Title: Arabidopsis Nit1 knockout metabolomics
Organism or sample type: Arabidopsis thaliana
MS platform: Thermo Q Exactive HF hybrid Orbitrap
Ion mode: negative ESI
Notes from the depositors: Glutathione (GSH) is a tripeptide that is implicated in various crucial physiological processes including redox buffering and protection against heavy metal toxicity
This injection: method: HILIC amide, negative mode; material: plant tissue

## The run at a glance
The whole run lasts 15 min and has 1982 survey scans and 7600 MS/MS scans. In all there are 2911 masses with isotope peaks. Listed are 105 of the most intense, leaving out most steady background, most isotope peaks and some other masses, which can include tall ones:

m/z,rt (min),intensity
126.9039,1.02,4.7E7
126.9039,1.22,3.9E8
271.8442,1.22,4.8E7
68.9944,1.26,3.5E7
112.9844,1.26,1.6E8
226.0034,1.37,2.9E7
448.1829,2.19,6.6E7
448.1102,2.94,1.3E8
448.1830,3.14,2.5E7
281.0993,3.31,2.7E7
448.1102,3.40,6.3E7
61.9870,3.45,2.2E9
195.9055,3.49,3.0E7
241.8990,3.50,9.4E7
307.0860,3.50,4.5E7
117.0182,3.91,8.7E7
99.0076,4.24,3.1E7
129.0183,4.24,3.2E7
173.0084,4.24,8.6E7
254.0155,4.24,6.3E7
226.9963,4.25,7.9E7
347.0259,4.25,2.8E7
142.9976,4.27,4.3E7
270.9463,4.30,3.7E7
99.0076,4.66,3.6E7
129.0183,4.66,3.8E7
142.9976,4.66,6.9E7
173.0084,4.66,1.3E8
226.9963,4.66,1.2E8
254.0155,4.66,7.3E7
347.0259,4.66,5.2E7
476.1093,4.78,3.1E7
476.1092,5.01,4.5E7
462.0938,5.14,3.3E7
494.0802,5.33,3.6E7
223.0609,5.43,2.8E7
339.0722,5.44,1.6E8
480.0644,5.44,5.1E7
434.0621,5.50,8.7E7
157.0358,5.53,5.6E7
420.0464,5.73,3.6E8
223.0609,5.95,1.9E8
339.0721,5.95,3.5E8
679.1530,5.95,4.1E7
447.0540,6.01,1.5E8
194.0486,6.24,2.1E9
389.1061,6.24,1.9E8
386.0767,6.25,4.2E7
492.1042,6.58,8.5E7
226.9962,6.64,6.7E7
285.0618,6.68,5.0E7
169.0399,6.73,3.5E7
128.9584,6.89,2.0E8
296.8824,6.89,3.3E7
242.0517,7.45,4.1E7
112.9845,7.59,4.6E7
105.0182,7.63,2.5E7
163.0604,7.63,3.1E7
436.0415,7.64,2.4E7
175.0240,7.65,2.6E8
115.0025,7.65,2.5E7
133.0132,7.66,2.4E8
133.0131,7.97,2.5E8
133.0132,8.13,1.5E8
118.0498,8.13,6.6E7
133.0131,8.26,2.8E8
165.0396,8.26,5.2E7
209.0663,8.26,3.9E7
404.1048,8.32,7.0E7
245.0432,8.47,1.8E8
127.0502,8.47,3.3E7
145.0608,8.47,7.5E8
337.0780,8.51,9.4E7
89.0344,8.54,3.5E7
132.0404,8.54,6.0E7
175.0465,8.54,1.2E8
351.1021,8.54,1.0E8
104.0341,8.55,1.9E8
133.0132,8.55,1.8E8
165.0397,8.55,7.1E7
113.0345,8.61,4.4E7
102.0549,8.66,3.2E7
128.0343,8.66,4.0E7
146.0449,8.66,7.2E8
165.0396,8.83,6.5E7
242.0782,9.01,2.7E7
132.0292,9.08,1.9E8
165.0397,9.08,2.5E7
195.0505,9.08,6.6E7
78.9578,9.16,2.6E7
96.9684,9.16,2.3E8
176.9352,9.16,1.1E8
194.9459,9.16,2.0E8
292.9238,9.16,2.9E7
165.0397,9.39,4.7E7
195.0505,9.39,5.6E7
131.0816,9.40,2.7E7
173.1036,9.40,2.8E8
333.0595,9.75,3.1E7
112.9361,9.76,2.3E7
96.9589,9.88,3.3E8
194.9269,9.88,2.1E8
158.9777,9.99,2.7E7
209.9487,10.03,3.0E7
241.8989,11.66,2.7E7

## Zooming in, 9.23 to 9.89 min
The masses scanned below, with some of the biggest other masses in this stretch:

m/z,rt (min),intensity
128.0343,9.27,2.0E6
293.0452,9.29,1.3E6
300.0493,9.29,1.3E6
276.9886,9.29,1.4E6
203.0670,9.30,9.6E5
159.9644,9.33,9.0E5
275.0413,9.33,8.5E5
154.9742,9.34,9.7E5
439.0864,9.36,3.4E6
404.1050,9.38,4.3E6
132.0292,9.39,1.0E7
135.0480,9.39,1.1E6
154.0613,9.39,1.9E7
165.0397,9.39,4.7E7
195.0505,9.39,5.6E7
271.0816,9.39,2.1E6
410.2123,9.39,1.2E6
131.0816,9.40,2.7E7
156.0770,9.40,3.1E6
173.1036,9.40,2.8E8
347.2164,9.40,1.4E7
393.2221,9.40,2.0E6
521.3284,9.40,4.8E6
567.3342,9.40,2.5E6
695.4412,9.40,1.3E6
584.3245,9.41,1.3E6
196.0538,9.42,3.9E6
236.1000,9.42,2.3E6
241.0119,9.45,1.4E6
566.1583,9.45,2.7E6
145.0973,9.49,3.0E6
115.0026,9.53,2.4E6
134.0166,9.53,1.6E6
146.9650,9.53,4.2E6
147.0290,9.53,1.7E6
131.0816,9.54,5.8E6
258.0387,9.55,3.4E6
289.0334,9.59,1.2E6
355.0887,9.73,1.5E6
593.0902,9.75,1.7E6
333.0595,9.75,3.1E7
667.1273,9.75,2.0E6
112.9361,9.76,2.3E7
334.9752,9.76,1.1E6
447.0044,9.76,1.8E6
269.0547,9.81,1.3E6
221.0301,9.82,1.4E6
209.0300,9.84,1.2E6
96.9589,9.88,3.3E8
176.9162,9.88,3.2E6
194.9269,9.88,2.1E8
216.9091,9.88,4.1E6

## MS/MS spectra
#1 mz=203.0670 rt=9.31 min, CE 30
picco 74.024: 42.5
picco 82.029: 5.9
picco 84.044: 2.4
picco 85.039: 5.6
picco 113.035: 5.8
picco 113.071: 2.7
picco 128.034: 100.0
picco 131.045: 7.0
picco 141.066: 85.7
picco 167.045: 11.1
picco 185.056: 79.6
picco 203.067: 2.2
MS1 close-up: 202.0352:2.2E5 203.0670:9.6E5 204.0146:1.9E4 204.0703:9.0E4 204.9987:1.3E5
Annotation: Best ion formula, uncertain: C7H11N2O5-. The call may need more than this one scan. Estimated probability 0.68.
Annotated peaks:
  203.067 = C7H11N2O5- (precursor)
  185.056 = C7H9N2O4-
  167.045 = C7H7N2O3-
  141.066 = C6H9N2O2-
  131.045 = C4H7N2O3-
  128.034 = C5H6NO3-
  113.035 = C4H5N2O2-
  85.039 = C3H5N2O-
  82.029 = C4H4NO-
  74.024 = C2H4NO2-

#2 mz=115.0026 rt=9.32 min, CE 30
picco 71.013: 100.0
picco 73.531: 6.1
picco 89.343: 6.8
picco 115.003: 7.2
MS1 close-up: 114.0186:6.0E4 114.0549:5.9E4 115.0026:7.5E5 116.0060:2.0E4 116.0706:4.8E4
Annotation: C4H3O4-; most likely C4H4O4 as [M-H]-. No structure assigned. A better scan would help confirm this. Estimated probability 0.84.
Annotated peaks:
  115.003 = C4H3O4- (precursor)
  71.013 = C3H3O2-

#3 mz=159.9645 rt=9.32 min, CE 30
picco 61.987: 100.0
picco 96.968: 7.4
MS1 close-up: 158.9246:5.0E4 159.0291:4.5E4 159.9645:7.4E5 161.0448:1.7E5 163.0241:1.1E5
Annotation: Reads as salt cluster ion (H3NO7P-). Estimated probability 0.97.

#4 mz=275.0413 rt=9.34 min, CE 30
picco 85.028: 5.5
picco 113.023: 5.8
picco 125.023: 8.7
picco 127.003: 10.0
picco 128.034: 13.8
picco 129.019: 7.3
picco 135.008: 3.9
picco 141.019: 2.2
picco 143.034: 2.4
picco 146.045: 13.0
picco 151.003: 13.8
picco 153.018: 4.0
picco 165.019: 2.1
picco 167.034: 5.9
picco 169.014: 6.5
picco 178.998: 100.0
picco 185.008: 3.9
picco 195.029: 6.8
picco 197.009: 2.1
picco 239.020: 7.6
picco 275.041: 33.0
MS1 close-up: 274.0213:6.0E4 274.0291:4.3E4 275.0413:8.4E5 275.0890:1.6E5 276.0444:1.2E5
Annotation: Best ion formula, uncertain: C10H11O9-. Estimated probability 0.66.
Annotated peaks:
  275.041 = C10H11O9- (precursor)
  239.020 = C10H7O7-
  195.029 = C9H7O5-
  169.014 = C7H5O5-
  167.034 = C8H7O4-
  129.019 = C5H5O4-
  127.003 = C5H3O4-
  125.023 = C6H5O3-
  113.023 = C5H5O3-
  85.028 = C4H5O2-

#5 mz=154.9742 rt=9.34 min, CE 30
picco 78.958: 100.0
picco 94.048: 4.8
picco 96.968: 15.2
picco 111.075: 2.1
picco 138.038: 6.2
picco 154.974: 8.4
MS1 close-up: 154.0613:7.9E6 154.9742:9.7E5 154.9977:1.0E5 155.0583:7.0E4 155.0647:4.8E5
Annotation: Likely 2-Phosphoglycolic Acid, O=C(O)COP(=O)(O)O (C2H5O6P, [M-H]-). Estimated probability 0.77. Likely class: Organic phosphoric acids and derivatives.
Possible structures for C2H5O6P [M-H]- (probability):
  2-Phosphoglycolic Acid, O=C(O)COP(=O)(O)O: 0.77
  something else: 0.23
Annotated peaks:
  154.974 = C2H4O6P- (precursor)
  96.968 = H2O4P- dihydrogen phosphate
  78.958 = O3P- metaphosphate

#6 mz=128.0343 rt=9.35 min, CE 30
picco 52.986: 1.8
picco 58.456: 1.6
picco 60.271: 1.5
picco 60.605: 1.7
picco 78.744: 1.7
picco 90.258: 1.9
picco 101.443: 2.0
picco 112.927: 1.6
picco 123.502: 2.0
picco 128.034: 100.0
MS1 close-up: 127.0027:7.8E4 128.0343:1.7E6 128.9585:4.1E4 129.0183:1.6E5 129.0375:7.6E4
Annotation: Composition C5H6NO3-; not identified further. A better scan would help confirm this.

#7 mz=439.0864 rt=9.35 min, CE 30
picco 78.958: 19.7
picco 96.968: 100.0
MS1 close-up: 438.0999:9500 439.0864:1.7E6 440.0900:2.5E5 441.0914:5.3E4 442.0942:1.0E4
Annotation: Best ion formula, uncertain: C12H24O15P-. Estimated probability 0.67.
Annotated peaks:
  96.968 = H2O4P-
  78.958 = O3P-

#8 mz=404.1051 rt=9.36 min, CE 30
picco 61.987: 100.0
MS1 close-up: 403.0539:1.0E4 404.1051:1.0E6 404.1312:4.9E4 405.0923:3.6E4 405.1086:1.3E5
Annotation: Not annotated.

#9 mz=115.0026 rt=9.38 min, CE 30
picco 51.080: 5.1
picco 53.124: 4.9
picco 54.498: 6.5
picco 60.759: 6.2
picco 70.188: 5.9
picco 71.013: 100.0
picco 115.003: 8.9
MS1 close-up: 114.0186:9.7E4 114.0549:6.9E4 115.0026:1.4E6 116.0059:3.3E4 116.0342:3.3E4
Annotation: C4H3O4-; most likely C4H4O4 as [M-H]-. No structure assigned. A better scan would help confirm this. Estimated probability 0.79.
Possible structures for C4H4O4 [M-H]- (probability):
  Fumaric acid, O=C(O)C=CC(=O)O: 0.31
  2-oxooxetane-3-carboxylic acid, O=C(O)C1COC1=O: 0.05
  3-hydroxy-4-oxobut-2-enoic acid, O=CC(O)=CC(=O)O: 0.03
  something else: 0.61
Annotated peaks:
  115.003 = C4H3O4- (precursor)
  71.013 = C3H3O2-

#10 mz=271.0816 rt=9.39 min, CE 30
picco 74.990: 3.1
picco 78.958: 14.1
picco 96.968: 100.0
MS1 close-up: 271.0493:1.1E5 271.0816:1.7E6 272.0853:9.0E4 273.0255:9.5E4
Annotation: Candidate ion formulas, none certain: C6H16N4O6P- 0.23.

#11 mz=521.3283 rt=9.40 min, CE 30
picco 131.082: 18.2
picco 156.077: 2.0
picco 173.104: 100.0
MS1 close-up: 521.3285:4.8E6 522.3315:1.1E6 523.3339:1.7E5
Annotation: Unknown.

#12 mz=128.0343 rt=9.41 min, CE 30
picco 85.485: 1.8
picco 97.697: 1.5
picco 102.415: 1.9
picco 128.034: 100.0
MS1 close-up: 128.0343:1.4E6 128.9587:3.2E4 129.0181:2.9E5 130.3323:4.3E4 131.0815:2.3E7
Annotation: Best ion formula, uncertain: C5H6NO3-. A better scan would help confirm this.

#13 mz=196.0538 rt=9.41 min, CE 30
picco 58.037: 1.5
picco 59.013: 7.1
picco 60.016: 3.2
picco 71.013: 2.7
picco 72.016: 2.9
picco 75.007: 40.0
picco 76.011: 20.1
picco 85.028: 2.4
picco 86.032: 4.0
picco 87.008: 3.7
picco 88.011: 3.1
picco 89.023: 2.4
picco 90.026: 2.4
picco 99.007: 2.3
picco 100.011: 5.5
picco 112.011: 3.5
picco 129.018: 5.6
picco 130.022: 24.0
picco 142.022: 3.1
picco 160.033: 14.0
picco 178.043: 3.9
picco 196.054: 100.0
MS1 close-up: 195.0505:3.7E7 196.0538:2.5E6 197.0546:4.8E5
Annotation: Composition C6H11O7-; not identified further. What was isolated is the M+1 isotope of that ion.

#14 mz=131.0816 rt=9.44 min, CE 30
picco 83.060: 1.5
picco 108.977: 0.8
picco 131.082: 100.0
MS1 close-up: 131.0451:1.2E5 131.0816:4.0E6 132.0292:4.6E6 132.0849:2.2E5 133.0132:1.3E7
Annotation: Composition C5H11N2O2-; not identified further. Estimated probability 0.98. Likely class: Carboxylic acids and derivatives. A better scan would help confirm this.
Annotated peaks:
  131.082 = C5H11N2O2- (precursor)
  83.060 = C4H7N2-

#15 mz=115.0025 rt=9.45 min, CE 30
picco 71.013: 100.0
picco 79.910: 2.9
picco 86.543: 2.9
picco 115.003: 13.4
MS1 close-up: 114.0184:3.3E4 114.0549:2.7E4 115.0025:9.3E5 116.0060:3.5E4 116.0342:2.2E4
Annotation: C4H3O4-; most likely C4H4O4 as [M-H]-. No structure assigned. A better scan would help confirm this. Estimated probability 0.78.
Possible structures for C4H4O4 [M-H]- (probability):
  Fumaric acid, O=C(O)C=CC(=O)O: 0.33
  3-hydroxy-4-oxobut-2-enoic acid, O=CC(O)=CC(=O)O: 0.03
  something else: 0.64
Annotated peaks:
  115.003 = C4H3O4- (precursor)
  71.013 = C3H3O2-

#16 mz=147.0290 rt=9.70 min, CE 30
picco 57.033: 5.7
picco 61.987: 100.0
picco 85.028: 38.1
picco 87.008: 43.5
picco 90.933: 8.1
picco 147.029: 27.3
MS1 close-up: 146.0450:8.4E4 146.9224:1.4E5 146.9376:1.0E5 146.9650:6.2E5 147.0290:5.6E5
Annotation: Composition C5H7O5-; not identified further. The spectrum may be mixed.

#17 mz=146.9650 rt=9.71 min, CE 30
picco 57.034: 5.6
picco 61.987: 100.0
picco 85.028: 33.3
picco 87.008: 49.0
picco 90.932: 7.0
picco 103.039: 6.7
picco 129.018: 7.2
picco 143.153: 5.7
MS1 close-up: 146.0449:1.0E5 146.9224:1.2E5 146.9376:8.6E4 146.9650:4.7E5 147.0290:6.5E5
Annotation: Not annotated. The spectrum may be mixed.

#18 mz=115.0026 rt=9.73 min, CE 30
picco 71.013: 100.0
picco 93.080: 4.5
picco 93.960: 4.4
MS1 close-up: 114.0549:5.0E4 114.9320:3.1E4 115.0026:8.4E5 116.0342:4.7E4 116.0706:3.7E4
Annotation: Best ion formula, uncertain: C4H3O4-. Possibly formed in the source. Estimated probability 0.54.
Annotated peaks:
  71.013 = C3H3O2-

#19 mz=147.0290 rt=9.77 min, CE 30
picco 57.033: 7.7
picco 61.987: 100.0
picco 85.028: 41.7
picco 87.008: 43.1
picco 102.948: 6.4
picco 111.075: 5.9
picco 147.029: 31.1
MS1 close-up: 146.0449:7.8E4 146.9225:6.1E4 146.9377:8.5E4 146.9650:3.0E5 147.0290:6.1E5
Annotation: Composition C5H7O5-; not identified further.

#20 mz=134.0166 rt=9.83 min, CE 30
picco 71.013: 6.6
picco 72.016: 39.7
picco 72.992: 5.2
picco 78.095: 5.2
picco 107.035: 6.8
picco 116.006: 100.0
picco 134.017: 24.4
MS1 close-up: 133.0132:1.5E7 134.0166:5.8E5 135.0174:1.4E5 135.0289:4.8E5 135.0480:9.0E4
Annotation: Best ion formula, uncertain: C4H5O5-. What was isolated is the M+1 isotope of that ion.

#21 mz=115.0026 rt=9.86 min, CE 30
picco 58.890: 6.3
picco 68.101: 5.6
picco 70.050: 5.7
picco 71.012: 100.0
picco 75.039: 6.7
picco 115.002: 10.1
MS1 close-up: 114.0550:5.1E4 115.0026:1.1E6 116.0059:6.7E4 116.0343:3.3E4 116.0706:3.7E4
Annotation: Best ion formula, uncertain: C4H3O4-. Possibly formed in the source. Estimated probability 0.54.
Annotated peaks:
  115.002 = C4H3O4- (precursor)
  71.012 = C3H3O2-

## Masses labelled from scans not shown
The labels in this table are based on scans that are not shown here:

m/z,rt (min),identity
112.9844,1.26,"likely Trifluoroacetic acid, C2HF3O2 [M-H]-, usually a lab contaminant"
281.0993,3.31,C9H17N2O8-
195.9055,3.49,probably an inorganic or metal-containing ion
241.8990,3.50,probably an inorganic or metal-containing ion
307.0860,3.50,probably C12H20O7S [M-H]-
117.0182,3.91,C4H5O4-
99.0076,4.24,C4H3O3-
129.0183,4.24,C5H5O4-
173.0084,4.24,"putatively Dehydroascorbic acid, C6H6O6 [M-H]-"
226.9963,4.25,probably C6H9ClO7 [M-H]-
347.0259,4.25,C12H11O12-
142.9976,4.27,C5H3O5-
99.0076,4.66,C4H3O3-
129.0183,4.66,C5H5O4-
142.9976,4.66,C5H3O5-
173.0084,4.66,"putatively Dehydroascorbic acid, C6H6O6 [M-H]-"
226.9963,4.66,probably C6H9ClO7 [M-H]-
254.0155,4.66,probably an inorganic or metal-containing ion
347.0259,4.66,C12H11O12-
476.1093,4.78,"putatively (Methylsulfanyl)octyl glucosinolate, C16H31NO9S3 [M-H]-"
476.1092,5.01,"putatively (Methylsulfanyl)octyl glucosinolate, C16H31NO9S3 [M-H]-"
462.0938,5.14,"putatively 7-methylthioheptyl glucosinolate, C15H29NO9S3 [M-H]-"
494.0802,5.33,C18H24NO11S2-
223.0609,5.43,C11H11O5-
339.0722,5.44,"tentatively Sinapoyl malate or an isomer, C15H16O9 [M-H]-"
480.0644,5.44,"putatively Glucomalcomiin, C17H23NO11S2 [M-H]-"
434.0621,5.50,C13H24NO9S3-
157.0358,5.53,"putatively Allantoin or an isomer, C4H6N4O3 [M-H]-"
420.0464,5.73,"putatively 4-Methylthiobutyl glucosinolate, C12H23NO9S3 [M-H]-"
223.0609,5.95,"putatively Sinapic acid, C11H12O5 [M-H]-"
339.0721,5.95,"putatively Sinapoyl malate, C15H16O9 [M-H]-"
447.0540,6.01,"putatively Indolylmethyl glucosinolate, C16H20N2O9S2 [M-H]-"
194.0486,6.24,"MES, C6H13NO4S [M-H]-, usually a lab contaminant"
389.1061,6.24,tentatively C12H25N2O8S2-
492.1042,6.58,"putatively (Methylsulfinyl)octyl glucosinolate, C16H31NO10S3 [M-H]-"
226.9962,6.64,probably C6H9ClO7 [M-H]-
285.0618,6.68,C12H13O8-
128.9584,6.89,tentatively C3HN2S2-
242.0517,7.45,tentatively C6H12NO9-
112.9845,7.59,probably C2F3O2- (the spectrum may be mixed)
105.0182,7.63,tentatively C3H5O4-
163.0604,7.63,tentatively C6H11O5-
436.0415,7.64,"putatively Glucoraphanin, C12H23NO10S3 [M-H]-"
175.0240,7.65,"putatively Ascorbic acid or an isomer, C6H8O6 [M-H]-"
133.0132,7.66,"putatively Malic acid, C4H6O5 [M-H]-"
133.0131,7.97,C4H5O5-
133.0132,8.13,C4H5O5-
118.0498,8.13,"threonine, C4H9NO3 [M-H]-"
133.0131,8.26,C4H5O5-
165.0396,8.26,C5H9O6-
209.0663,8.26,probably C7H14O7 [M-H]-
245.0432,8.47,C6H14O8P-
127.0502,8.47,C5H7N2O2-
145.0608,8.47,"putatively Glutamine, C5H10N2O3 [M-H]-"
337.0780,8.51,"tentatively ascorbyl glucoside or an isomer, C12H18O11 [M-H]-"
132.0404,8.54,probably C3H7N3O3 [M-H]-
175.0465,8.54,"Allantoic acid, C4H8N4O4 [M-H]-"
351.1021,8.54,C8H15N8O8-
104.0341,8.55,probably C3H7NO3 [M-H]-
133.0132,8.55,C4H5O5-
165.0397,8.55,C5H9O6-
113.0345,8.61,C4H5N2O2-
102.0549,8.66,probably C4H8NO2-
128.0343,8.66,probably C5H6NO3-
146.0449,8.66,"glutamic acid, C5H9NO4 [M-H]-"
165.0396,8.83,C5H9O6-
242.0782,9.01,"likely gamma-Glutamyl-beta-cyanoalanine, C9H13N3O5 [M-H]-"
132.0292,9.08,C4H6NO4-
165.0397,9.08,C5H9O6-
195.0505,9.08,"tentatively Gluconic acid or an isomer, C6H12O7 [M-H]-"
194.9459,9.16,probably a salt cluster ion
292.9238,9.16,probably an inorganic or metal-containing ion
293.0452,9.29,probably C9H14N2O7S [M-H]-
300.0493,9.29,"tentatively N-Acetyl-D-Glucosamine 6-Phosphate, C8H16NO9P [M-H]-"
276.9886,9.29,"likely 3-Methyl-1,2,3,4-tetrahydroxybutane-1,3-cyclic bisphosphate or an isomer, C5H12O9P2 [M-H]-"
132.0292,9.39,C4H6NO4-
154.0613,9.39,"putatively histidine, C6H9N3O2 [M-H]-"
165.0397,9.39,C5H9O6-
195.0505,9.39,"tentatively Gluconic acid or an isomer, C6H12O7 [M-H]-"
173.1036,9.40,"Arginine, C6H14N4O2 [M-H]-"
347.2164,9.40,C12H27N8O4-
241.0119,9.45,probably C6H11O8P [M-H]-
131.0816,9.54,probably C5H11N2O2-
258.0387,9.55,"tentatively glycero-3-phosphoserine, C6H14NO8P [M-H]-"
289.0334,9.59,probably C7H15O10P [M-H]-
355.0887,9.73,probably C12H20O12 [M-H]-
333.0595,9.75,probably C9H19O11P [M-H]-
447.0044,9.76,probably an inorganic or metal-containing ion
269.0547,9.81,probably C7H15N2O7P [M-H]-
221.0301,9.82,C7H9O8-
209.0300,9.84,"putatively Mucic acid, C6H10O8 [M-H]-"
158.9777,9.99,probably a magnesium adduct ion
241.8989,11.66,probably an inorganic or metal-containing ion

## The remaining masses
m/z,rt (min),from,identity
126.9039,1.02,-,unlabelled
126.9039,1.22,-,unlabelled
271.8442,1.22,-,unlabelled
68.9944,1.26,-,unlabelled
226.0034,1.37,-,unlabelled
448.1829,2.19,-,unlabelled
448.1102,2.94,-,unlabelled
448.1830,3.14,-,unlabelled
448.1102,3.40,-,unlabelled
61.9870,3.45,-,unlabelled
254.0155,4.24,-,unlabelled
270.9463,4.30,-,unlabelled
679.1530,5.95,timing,probably [2M-H]- of the molecule that gives 339.0721 (putatively Sinapoyl malate)
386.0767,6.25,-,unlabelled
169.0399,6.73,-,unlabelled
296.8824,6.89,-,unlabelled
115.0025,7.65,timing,probably [M-H-H2O]- of the molecule that gives 133.0132 (putatively Malic acid)
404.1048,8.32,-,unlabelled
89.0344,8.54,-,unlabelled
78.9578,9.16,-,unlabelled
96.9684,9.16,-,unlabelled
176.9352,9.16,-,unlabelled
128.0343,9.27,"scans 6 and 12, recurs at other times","probably C5H6NO3- (perhaps background, or a peak's tail)"
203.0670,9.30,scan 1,tentatively C7H11N2O5-
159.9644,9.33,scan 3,probably a salt cluster ion
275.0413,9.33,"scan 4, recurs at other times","tentatively C10H11O9- (perhaps background, or a peak's tail)"
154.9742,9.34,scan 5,"likely 2-Phosphoglycolic Acid, C2H5O6P [M-H]-"
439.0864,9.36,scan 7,tentatively C12H24O15P-
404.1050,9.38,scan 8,unlabelled
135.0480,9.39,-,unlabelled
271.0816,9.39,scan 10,unlabelled
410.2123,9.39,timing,probably [M+NO3]- of the molecule that gives 347.2164 (C12H28N8O4)
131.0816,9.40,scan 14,probably C5H11N2O2-
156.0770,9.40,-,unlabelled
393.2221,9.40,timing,probably [M+HCOO]- of the molecule that gives 347.2164 (C12H28N8O4)
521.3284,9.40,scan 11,unlabelled
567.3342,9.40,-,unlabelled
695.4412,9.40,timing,probably [2M-H]- of the molecule that gives 347.2164 (C12H28N8O4)
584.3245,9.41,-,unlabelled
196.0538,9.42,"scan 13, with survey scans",probably an isotope peak of 195.0505
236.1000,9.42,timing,probably [M+NO3]- of the molecule that gives 173.1036 (Arginine)
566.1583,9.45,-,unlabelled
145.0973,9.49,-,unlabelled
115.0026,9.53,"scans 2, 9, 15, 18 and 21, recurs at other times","probably C4H4O4 [M-H]- (perhaps background, or a peak's tail)"
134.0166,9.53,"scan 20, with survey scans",probably an isotope peak of 133.0132
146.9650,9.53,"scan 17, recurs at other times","unlabelled (perhaps background, or a peak's tail)"
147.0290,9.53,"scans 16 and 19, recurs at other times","probably C5H7O5- (the spectrum may be mixed) (perhaps background, or a peak's tail)"
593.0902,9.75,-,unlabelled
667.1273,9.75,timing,probably [2M-H]- of the molecule that gives 333.0595 (C9H19O11P)
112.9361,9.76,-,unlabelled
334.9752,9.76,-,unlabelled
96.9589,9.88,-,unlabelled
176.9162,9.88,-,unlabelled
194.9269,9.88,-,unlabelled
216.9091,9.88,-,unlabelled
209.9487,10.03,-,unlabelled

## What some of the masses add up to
- At 5.95 min, 2 masses probably come from one molecule, putatively Sinapoyl malate (C15H16O9): 339.0721 [M-H]- and 679.1530 [2M-H]-.
- At 7.66 min, 2 masses probably come from one molecule, putatively Malic acid (C4H6O5): 133.0132 [M-H]- and 115.0025 [M-H-H2O]-.
- At 9.40 min, 2 masses probably come from one molecule, Arginine (C6H14N4O2): 173.1036 [M-H]- and 236.1000 [M+NO3]-.
- At 9.40 min, 4 masses probably come from one molecule, C12H28N8O4: 347.2164 [M-H]-, 393.2221 [M+HCOO]-, 410.2123 [M+NO3]- and 695.4412 [2M-H]-.
- At 9.75 min, 2 masses probably come from one molecule, C9H19O11P: 333.0595 [M-H]- and 667.1273 [2M-H]-.